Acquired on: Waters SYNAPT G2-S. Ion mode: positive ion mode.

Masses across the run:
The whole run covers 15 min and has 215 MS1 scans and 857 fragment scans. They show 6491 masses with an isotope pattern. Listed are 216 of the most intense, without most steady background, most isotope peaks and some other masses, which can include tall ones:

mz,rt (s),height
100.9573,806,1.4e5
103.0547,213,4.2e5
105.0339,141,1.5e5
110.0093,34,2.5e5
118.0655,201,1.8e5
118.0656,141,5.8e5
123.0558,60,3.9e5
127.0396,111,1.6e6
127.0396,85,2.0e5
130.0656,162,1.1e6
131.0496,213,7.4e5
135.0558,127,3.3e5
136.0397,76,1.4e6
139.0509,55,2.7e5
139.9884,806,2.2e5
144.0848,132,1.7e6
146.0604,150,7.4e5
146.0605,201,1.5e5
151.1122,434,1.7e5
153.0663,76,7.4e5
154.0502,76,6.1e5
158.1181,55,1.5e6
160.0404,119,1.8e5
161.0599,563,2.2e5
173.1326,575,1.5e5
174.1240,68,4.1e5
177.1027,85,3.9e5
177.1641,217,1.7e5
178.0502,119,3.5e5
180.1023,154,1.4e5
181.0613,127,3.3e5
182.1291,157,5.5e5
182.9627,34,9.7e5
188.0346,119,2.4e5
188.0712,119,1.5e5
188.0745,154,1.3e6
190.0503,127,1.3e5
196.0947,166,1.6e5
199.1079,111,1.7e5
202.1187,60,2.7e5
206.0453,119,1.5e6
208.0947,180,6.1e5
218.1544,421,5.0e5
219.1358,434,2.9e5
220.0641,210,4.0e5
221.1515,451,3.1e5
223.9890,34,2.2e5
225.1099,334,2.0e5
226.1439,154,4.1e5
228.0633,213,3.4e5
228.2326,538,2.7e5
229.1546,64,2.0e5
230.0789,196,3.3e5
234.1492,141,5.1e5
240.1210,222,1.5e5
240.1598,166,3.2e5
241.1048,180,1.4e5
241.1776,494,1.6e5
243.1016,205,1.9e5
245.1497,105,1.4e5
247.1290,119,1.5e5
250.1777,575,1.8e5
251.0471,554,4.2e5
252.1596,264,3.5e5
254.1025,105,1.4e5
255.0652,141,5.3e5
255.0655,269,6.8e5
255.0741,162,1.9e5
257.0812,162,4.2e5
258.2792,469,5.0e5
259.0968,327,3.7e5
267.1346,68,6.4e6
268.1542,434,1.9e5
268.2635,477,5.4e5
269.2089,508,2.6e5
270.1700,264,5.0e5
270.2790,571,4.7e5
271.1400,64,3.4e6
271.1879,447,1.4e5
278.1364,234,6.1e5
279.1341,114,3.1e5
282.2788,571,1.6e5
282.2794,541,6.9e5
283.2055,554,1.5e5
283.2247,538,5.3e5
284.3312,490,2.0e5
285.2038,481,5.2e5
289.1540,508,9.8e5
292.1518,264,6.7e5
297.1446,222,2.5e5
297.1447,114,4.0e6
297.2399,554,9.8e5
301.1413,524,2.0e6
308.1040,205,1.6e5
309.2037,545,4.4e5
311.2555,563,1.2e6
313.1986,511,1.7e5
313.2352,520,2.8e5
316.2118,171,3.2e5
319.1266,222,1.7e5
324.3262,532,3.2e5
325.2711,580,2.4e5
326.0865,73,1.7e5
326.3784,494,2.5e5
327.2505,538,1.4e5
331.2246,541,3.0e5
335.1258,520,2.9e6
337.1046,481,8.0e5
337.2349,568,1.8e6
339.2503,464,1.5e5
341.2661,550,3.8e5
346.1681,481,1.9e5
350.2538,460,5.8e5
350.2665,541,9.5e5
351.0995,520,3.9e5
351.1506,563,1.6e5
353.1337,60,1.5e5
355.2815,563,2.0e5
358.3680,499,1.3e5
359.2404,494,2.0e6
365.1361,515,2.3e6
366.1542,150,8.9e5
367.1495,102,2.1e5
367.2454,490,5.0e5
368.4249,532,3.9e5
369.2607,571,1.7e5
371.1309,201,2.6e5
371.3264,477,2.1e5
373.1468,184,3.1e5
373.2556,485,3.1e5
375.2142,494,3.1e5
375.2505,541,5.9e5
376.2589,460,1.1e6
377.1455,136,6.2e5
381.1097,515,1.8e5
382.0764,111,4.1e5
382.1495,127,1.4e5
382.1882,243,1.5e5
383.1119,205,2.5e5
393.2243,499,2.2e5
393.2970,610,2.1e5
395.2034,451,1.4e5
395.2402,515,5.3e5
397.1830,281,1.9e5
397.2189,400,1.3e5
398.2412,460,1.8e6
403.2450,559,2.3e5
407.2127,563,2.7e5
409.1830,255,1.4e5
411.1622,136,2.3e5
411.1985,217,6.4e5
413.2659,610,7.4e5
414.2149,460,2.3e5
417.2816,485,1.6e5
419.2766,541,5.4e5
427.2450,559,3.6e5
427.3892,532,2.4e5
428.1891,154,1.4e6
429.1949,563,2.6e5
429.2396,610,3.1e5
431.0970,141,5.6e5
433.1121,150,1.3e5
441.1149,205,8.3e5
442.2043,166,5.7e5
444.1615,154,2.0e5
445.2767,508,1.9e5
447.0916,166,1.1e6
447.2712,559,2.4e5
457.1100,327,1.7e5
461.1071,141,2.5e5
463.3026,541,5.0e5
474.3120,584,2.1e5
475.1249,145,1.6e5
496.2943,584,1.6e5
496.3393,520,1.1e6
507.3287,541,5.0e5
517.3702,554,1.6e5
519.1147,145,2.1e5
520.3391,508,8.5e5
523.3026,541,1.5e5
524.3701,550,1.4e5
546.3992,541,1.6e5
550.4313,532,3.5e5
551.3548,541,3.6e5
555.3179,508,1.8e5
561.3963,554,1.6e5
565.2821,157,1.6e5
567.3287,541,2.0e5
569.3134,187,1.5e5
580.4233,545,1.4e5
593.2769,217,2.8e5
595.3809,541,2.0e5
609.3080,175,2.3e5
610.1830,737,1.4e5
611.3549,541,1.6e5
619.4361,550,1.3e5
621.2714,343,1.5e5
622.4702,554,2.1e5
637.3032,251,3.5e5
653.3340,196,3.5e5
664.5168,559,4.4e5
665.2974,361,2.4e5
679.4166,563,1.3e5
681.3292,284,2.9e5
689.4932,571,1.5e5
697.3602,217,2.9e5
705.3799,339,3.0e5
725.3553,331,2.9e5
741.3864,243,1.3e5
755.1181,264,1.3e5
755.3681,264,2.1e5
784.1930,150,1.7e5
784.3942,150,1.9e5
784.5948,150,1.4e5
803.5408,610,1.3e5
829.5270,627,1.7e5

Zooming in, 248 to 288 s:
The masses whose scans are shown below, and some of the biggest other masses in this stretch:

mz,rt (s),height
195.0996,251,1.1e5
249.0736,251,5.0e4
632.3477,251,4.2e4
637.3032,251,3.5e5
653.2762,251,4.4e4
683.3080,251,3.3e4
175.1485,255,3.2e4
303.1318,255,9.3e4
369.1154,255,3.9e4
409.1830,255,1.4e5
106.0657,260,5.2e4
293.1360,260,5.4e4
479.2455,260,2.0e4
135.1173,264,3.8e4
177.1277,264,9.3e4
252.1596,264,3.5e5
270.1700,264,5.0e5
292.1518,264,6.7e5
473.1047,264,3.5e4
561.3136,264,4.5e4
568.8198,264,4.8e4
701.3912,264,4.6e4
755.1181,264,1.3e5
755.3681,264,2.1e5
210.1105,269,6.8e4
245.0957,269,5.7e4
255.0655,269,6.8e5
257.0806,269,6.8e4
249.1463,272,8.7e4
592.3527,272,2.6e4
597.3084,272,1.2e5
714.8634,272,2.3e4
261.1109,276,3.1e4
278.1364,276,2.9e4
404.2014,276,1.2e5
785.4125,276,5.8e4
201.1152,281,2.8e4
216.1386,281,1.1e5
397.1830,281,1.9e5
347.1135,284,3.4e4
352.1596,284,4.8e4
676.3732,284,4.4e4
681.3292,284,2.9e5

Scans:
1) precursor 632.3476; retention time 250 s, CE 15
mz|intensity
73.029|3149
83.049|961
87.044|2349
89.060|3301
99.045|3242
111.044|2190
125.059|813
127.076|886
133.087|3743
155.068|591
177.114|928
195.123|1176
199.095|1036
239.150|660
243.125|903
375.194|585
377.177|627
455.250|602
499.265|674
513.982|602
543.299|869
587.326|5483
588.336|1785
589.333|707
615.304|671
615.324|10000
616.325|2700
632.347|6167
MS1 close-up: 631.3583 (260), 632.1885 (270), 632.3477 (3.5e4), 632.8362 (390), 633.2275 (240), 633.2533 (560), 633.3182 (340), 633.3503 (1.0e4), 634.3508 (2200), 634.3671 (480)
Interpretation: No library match. Candidate ion formulas, none certain: C27H54NO15+ 0.58. Top candidate: [M+NH4]+ of C27H50O15. If C27H54NO15+: fragment formulas: 615.324 C27H51O15+, 587.326 C26H51O14+, 543.299 C24H47O13+, 455.250 C20H39O11+, 243.125 C12H19O5+, 239.150 C10H23O6+, 195.123 C8H19O5+, 177.114 C8H17O4+, 133.087 C6H13O3+, 127.076 C7H11O2+, 125.059 C7H9O2+, 111.044 C6H7O2+, 99.045 C5H7O2+, 89.060 C4H9O2+, 87.044 C4H7O2+, 83.049 C5H7O+, 73.029 C3H5O2+. Mass differences fit NH3 to 615.324, CH3NO to 587.326.

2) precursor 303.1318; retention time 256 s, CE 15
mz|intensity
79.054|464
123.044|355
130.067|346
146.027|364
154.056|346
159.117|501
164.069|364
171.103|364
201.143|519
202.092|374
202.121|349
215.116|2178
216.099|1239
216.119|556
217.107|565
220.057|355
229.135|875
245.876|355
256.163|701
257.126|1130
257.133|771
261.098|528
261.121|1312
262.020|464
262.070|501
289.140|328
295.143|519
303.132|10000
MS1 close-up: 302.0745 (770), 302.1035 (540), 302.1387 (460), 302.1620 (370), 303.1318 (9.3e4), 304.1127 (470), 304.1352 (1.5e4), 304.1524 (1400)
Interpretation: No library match. No formula scored well. Mass differences fit C2H2O to 261.121, CH2O2 to 257.126. Low-mass fragments fit 130.067 C9H8N+.

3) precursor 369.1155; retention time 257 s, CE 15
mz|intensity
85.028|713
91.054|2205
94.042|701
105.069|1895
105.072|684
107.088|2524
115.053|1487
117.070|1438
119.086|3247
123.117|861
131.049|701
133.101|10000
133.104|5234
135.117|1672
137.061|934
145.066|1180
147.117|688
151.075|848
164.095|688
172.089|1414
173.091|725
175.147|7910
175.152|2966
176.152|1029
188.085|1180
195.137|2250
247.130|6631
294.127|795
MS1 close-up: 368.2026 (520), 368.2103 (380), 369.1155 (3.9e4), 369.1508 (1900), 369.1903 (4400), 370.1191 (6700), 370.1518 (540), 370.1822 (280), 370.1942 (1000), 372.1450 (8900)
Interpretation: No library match. Candidate ion formulas, none certain: C13H25N2O6S2+ 0.11. Low-mass fragments fit 119.086 C9H11+.

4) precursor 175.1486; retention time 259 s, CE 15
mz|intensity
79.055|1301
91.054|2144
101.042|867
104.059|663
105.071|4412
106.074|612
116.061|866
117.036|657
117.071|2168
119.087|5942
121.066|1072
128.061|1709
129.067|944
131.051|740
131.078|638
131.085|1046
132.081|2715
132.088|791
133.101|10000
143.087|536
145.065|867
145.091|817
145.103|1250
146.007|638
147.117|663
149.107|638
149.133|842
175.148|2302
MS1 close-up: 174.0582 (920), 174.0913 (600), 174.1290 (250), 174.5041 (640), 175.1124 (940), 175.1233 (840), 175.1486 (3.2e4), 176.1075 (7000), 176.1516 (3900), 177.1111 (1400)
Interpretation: Composition C13H19+; not identified further. Confidence 0.92.
Peak assignments:
175.148: C13H19+ (precursor)
149.133: C11H17+ loss of C2H2
147.117: C11H15+ loss of C2H4
145.103: C11H13+ loss of C2H6
133.101: C10H13+ loss of C3H6
119.087: C9H11+ loss of C4H8
117.071: C9H9+ loss of C4H10
105.071: C8H9+ loss of C5H10
91.054: C7H7+ loss of C6H12
79.055: C6H7+ loss of C7H12

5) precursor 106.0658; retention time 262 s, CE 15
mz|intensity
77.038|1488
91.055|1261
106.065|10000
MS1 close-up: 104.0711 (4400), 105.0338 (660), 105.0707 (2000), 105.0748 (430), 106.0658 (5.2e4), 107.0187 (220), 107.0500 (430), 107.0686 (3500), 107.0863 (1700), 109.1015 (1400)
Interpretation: Ion formula probably C7H8N+. May be an in-source fragment. Confidence 0.82.
Peak assignments:
106.065: C7H8N+ (precursor)
77.038: C6H5+ loss of CH3N

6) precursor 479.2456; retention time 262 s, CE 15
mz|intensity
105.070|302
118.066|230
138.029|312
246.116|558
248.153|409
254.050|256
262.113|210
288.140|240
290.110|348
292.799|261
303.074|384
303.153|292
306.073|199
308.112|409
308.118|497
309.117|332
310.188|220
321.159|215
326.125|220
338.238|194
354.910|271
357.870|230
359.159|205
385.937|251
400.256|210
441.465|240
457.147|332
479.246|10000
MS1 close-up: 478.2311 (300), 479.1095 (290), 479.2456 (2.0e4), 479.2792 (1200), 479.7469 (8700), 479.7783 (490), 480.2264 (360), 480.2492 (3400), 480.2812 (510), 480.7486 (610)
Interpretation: Reads as multiply charged ion. Another ion of the same compound would help confirm this. Confidence 0.90.

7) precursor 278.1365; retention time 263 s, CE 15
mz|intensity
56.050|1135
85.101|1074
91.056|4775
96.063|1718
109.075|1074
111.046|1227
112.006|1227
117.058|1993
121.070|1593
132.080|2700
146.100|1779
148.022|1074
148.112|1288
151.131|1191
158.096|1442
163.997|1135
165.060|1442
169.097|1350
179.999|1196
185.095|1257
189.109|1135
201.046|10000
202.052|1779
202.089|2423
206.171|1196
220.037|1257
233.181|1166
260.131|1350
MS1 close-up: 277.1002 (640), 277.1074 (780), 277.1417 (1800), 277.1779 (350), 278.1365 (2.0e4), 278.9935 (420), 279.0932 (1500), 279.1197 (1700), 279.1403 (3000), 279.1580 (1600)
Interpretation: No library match. No formula scored well. Mass differences fit C6H10O4 to 132.080. Low-mass fragments fit 111.046 C6H7O2+, 85.101 C6H13+, 56.050 C3H6N+.

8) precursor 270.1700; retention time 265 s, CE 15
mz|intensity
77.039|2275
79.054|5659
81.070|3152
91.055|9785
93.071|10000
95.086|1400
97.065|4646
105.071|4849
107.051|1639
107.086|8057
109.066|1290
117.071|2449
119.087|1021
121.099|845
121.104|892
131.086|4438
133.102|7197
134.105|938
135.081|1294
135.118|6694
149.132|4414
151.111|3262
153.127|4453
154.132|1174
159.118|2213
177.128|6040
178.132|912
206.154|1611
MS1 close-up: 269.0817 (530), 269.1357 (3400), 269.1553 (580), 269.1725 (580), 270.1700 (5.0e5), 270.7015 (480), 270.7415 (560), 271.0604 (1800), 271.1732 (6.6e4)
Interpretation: Ion C14H24NO4+, likely [M+H]+ of C14H23NO4; structure open. Confidence 0.96. Class: Carboxylic acids and derivatives.
Peak assignments:
206.154: C13H20NO+ loss of CH2O2 + H2O
177.128: C12H17O+ loss of C2H7NO3
159.118: C12H15+
153.127: C10H17O+
151.111: C10H15O+
149.132: C11H17+
135.118: C10H15+
135.081: C9H11O+
133.102: C10H13+
131.086: C10H11+
119.087: C9H11+
117.071: C9H9+
109.066: C7H9O+
107.086: C8H11+
107.051: C7H7O+
105.071: C8H9+
97.065: C6H9O+
95.086: C7H11+
93.071: C7H9+
91.055: C7H7+
81.070: C6H9+
79.054: C6H7+
77.039: C6H5+
Chance of each structure for C14H23NO4 [M+H]+:
CCCCCC1C(=O)CCC1CC(=O)NCC(=O)O (in silico) 0.12
none of these 0.88

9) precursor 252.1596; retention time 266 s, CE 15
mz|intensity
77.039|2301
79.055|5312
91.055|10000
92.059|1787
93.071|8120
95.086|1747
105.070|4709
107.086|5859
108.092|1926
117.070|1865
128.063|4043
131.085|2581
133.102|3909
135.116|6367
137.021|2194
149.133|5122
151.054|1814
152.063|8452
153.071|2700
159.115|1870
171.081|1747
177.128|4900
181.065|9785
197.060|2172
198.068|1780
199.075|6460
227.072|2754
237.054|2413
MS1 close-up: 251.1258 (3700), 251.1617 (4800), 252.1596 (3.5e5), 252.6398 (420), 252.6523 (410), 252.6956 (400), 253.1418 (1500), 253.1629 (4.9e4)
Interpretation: Appears at about the same time as scan 8, and the two masses fit one molecule, C14H23NO4, as [M+H]+ there and [M+H-H2O]+ here. So this ion is probably C14H22NO3+.
Peak assignments:
177.128: C12H17O+ loss of C2H5NO2
171.081: C12H11O+
153.071: C12H9+
149.133: C11H17+
135.116: C10H15+
133.102: C10H13+
131.085: C10H11+
117.070: C9H9+
107.086: C8H11+
105.070: C8H9+
95.086: C7H11+
93.071: C7H9+
91.055: C7H7+
79.055: C6H7+
77.039: C6H5+

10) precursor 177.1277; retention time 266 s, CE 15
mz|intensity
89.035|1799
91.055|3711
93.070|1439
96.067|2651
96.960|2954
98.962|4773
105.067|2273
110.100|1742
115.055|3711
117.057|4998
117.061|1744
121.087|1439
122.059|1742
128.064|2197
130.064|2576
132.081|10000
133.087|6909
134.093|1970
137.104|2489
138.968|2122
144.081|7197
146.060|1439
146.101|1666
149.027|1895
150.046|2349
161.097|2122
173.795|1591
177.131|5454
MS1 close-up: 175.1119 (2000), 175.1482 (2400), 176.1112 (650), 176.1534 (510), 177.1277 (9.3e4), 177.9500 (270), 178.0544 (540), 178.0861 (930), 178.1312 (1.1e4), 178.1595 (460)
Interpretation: Comes out with scan 8, whose fragments include this mass, so it may be a piece broken off in the ion source. From this scan alone: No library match. No formula scored well. Low-mass fragments fit 91.055 C7H7+.

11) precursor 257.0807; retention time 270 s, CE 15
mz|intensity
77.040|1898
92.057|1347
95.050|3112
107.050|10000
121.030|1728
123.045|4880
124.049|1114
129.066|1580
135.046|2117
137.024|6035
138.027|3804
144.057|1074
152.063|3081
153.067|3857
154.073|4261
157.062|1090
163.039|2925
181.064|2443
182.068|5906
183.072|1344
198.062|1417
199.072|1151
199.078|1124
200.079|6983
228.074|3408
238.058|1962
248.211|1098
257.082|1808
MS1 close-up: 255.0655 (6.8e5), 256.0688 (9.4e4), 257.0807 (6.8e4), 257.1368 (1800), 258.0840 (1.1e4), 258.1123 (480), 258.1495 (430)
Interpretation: Tentatively Dihydrodaidzein, O=C1c2ccc(O)cc2OCC1c1ccc(O)cc1 or a related isomer (C15H12O4, [M+H]+). Confidence 0.50.
Peak assignments:
257.082: C15H13O4+ (precursor)
199.078: C13H11O2+ loss of C2H2O2
181.064: C13H9O+ loss of C2H4O3
163.039: C9H7O3+ loss of C6H6O
137.024: C7H5O3+
135.046: C8H7O2+
123.045: C7H7O2+
121.030: C7H5O2+
107.050: C7H7O+
95.050: C6H7O+
77.040: C6H5+
Chance of each structure for C15H12O4 [M+H]+:
Dihydrodaidzein, O=C1c2ccc(O)cc2OCC1c1ccc(O)cc1 0.18
none of these 0.82

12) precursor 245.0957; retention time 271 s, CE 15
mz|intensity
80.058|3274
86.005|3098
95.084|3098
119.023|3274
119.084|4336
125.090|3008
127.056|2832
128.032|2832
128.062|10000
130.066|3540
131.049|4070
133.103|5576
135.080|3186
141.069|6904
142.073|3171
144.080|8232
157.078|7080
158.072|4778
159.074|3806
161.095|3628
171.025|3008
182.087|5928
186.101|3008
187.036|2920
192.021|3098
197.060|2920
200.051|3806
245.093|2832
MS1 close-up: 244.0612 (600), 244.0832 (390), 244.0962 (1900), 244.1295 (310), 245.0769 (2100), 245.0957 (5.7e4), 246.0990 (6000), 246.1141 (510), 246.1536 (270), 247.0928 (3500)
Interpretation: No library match. No formula scored well. Low-mass fragments fit 133.103 C10H13+, 127.056 C10H7+.

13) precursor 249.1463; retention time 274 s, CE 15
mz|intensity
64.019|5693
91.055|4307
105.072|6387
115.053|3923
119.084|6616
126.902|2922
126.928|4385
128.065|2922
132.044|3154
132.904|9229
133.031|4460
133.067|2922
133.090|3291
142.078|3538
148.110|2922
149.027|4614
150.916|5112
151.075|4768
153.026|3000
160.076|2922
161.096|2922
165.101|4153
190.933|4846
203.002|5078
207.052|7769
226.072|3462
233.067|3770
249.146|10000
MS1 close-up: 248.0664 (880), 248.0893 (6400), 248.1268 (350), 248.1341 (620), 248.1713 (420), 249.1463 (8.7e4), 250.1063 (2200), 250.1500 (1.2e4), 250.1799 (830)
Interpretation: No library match. No formula scored well.

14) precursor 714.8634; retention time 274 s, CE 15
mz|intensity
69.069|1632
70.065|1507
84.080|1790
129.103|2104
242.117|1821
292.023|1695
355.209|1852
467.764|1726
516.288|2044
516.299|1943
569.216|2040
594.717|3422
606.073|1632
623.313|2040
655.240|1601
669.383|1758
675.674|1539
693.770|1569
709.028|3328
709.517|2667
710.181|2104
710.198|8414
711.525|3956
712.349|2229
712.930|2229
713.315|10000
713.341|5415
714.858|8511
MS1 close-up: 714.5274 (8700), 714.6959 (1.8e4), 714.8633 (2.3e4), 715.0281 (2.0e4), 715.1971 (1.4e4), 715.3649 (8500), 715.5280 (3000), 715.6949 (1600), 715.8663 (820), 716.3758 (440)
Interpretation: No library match. No formula scored well. Low-mass fragments fit 84.080 C5H10N+, 70.065 C4H8N+, 69.069 C5H9+. The spectrum may be mixed.

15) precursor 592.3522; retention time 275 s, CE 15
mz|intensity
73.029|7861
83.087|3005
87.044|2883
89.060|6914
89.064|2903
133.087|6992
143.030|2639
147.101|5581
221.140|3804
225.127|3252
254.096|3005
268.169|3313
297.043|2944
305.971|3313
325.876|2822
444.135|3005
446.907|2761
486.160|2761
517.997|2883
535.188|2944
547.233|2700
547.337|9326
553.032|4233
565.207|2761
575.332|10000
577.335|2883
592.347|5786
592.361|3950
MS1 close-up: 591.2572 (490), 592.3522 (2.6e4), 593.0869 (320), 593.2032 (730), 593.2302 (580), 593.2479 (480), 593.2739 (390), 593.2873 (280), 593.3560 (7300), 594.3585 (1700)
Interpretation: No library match. No formula scored well. Low-mass fragments fit 89.060 C4H9O2+, 87.044 C4H7O2+, 83.087 C6H11+, 73.029 C3H5O2+.

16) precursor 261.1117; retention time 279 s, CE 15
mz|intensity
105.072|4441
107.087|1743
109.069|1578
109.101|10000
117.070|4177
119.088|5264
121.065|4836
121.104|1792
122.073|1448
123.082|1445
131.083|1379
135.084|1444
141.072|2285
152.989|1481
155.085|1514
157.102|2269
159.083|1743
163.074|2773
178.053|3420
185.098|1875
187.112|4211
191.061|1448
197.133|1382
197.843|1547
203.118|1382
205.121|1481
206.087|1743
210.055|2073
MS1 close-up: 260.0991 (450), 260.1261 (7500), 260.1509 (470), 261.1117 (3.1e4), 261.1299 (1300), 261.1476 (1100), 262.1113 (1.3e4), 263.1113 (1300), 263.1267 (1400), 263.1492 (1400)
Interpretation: Ion formula probably C15H17O4+. Confidence 0.80.
Peak assignments:
187.112: C13H15O+ loss of C2H2O3
185.098: C13H13O+ loss of C2H4O3
157.102: C12H13+
155.085: C12H11+
141.072: C11H9+
123.082: C8H11O+
121.065: C8H9O+
119.088: C9H11+
117.070: C9H9+
109.101: C8H13+
107.087: C8H11+

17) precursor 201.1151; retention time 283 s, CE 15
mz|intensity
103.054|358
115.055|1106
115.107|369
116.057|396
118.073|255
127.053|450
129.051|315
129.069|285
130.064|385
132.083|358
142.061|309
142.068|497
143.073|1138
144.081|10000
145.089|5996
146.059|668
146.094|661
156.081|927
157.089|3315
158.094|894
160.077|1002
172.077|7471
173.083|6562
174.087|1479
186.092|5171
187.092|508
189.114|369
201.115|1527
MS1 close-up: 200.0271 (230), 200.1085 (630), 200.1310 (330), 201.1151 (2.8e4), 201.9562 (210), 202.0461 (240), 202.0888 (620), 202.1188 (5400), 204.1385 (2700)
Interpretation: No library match. No formula scored well. Mass differences fit C2H4 to 173.083. Low-mass fragments fit 156.081 C11H10N+.

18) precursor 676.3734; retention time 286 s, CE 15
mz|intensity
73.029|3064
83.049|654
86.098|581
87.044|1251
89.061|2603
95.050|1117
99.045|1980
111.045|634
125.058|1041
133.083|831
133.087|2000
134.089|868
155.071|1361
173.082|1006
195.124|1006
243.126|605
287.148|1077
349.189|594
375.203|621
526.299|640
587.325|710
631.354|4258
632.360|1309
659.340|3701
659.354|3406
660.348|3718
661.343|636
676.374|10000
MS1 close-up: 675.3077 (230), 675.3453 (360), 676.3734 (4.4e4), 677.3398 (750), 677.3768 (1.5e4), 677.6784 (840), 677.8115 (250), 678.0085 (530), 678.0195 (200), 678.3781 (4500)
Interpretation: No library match. Candidate ion formulas, none certain: C29H58NO16+ 0.42. Mass differences fit NH3 to 659.354, CH3NO to 631.354. Low-mass fragments fit 89.061 C4H9O2+, 87.044 C4H7O2+, 86.098 C5H12N+, 73.029 C3H5O2+.

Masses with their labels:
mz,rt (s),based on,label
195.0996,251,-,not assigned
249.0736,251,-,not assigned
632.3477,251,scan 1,not assigned
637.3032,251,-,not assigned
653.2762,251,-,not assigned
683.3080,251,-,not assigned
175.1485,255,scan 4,C13H19+
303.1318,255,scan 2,not assigned
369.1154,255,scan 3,not assigned
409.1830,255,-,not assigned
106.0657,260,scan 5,tentatively C7H8N+
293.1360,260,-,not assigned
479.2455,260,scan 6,probably a multiply charged ion
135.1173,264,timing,probably an in-source fragment of the molecule that gives 270.1700 (C14H23NO4)
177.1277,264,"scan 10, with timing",probably an in-source fragment of the molecule that gives 270.1700 (C14H23NO4)
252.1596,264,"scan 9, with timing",probably [M+H-H2O]+ of the molecule that gives 270.1700 (C14H23NO4)
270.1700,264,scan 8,probably C14H23NO4 [M+H]+
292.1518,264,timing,probably [M+Na]+ of the molecule that gives 270.1700 (C14H23NO4)
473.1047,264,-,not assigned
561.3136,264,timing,probably [2M+Na]+ of the molecule that gives 270.1700 (C14H23NO4)
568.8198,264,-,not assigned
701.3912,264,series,"probably an ethoxylated polymer, in a series with steps of C2H4O"
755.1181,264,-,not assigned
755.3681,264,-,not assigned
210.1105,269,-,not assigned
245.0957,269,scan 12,not assigned
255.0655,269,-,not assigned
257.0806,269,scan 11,"tentatively Dihydrodaidzein or an isomer, C15H12O4 [M+H]+"
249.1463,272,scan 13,not assigned
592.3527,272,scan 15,not assigned
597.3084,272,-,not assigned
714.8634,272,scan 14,not assigned
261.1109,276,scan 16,tentatively C15H17O4+
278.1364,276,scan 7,not assigned
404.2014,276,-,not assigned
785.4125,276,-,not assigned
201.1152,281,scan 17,not assigned
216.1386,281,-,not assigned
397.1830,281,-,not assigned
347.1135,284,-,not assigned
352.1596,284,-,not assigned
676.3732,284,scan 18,not assigned
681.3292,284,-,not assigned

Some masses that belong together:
- At 264 s, 6 masses probably come from one molecule, C14H23NO4: 270.1700 [M+H]+, 292.1518 [M+Na]+, 252.1596 [M+H-H2O]+, 561.3136 [2M+Na]+, 135.1173 fragment and 177.1277 fragment.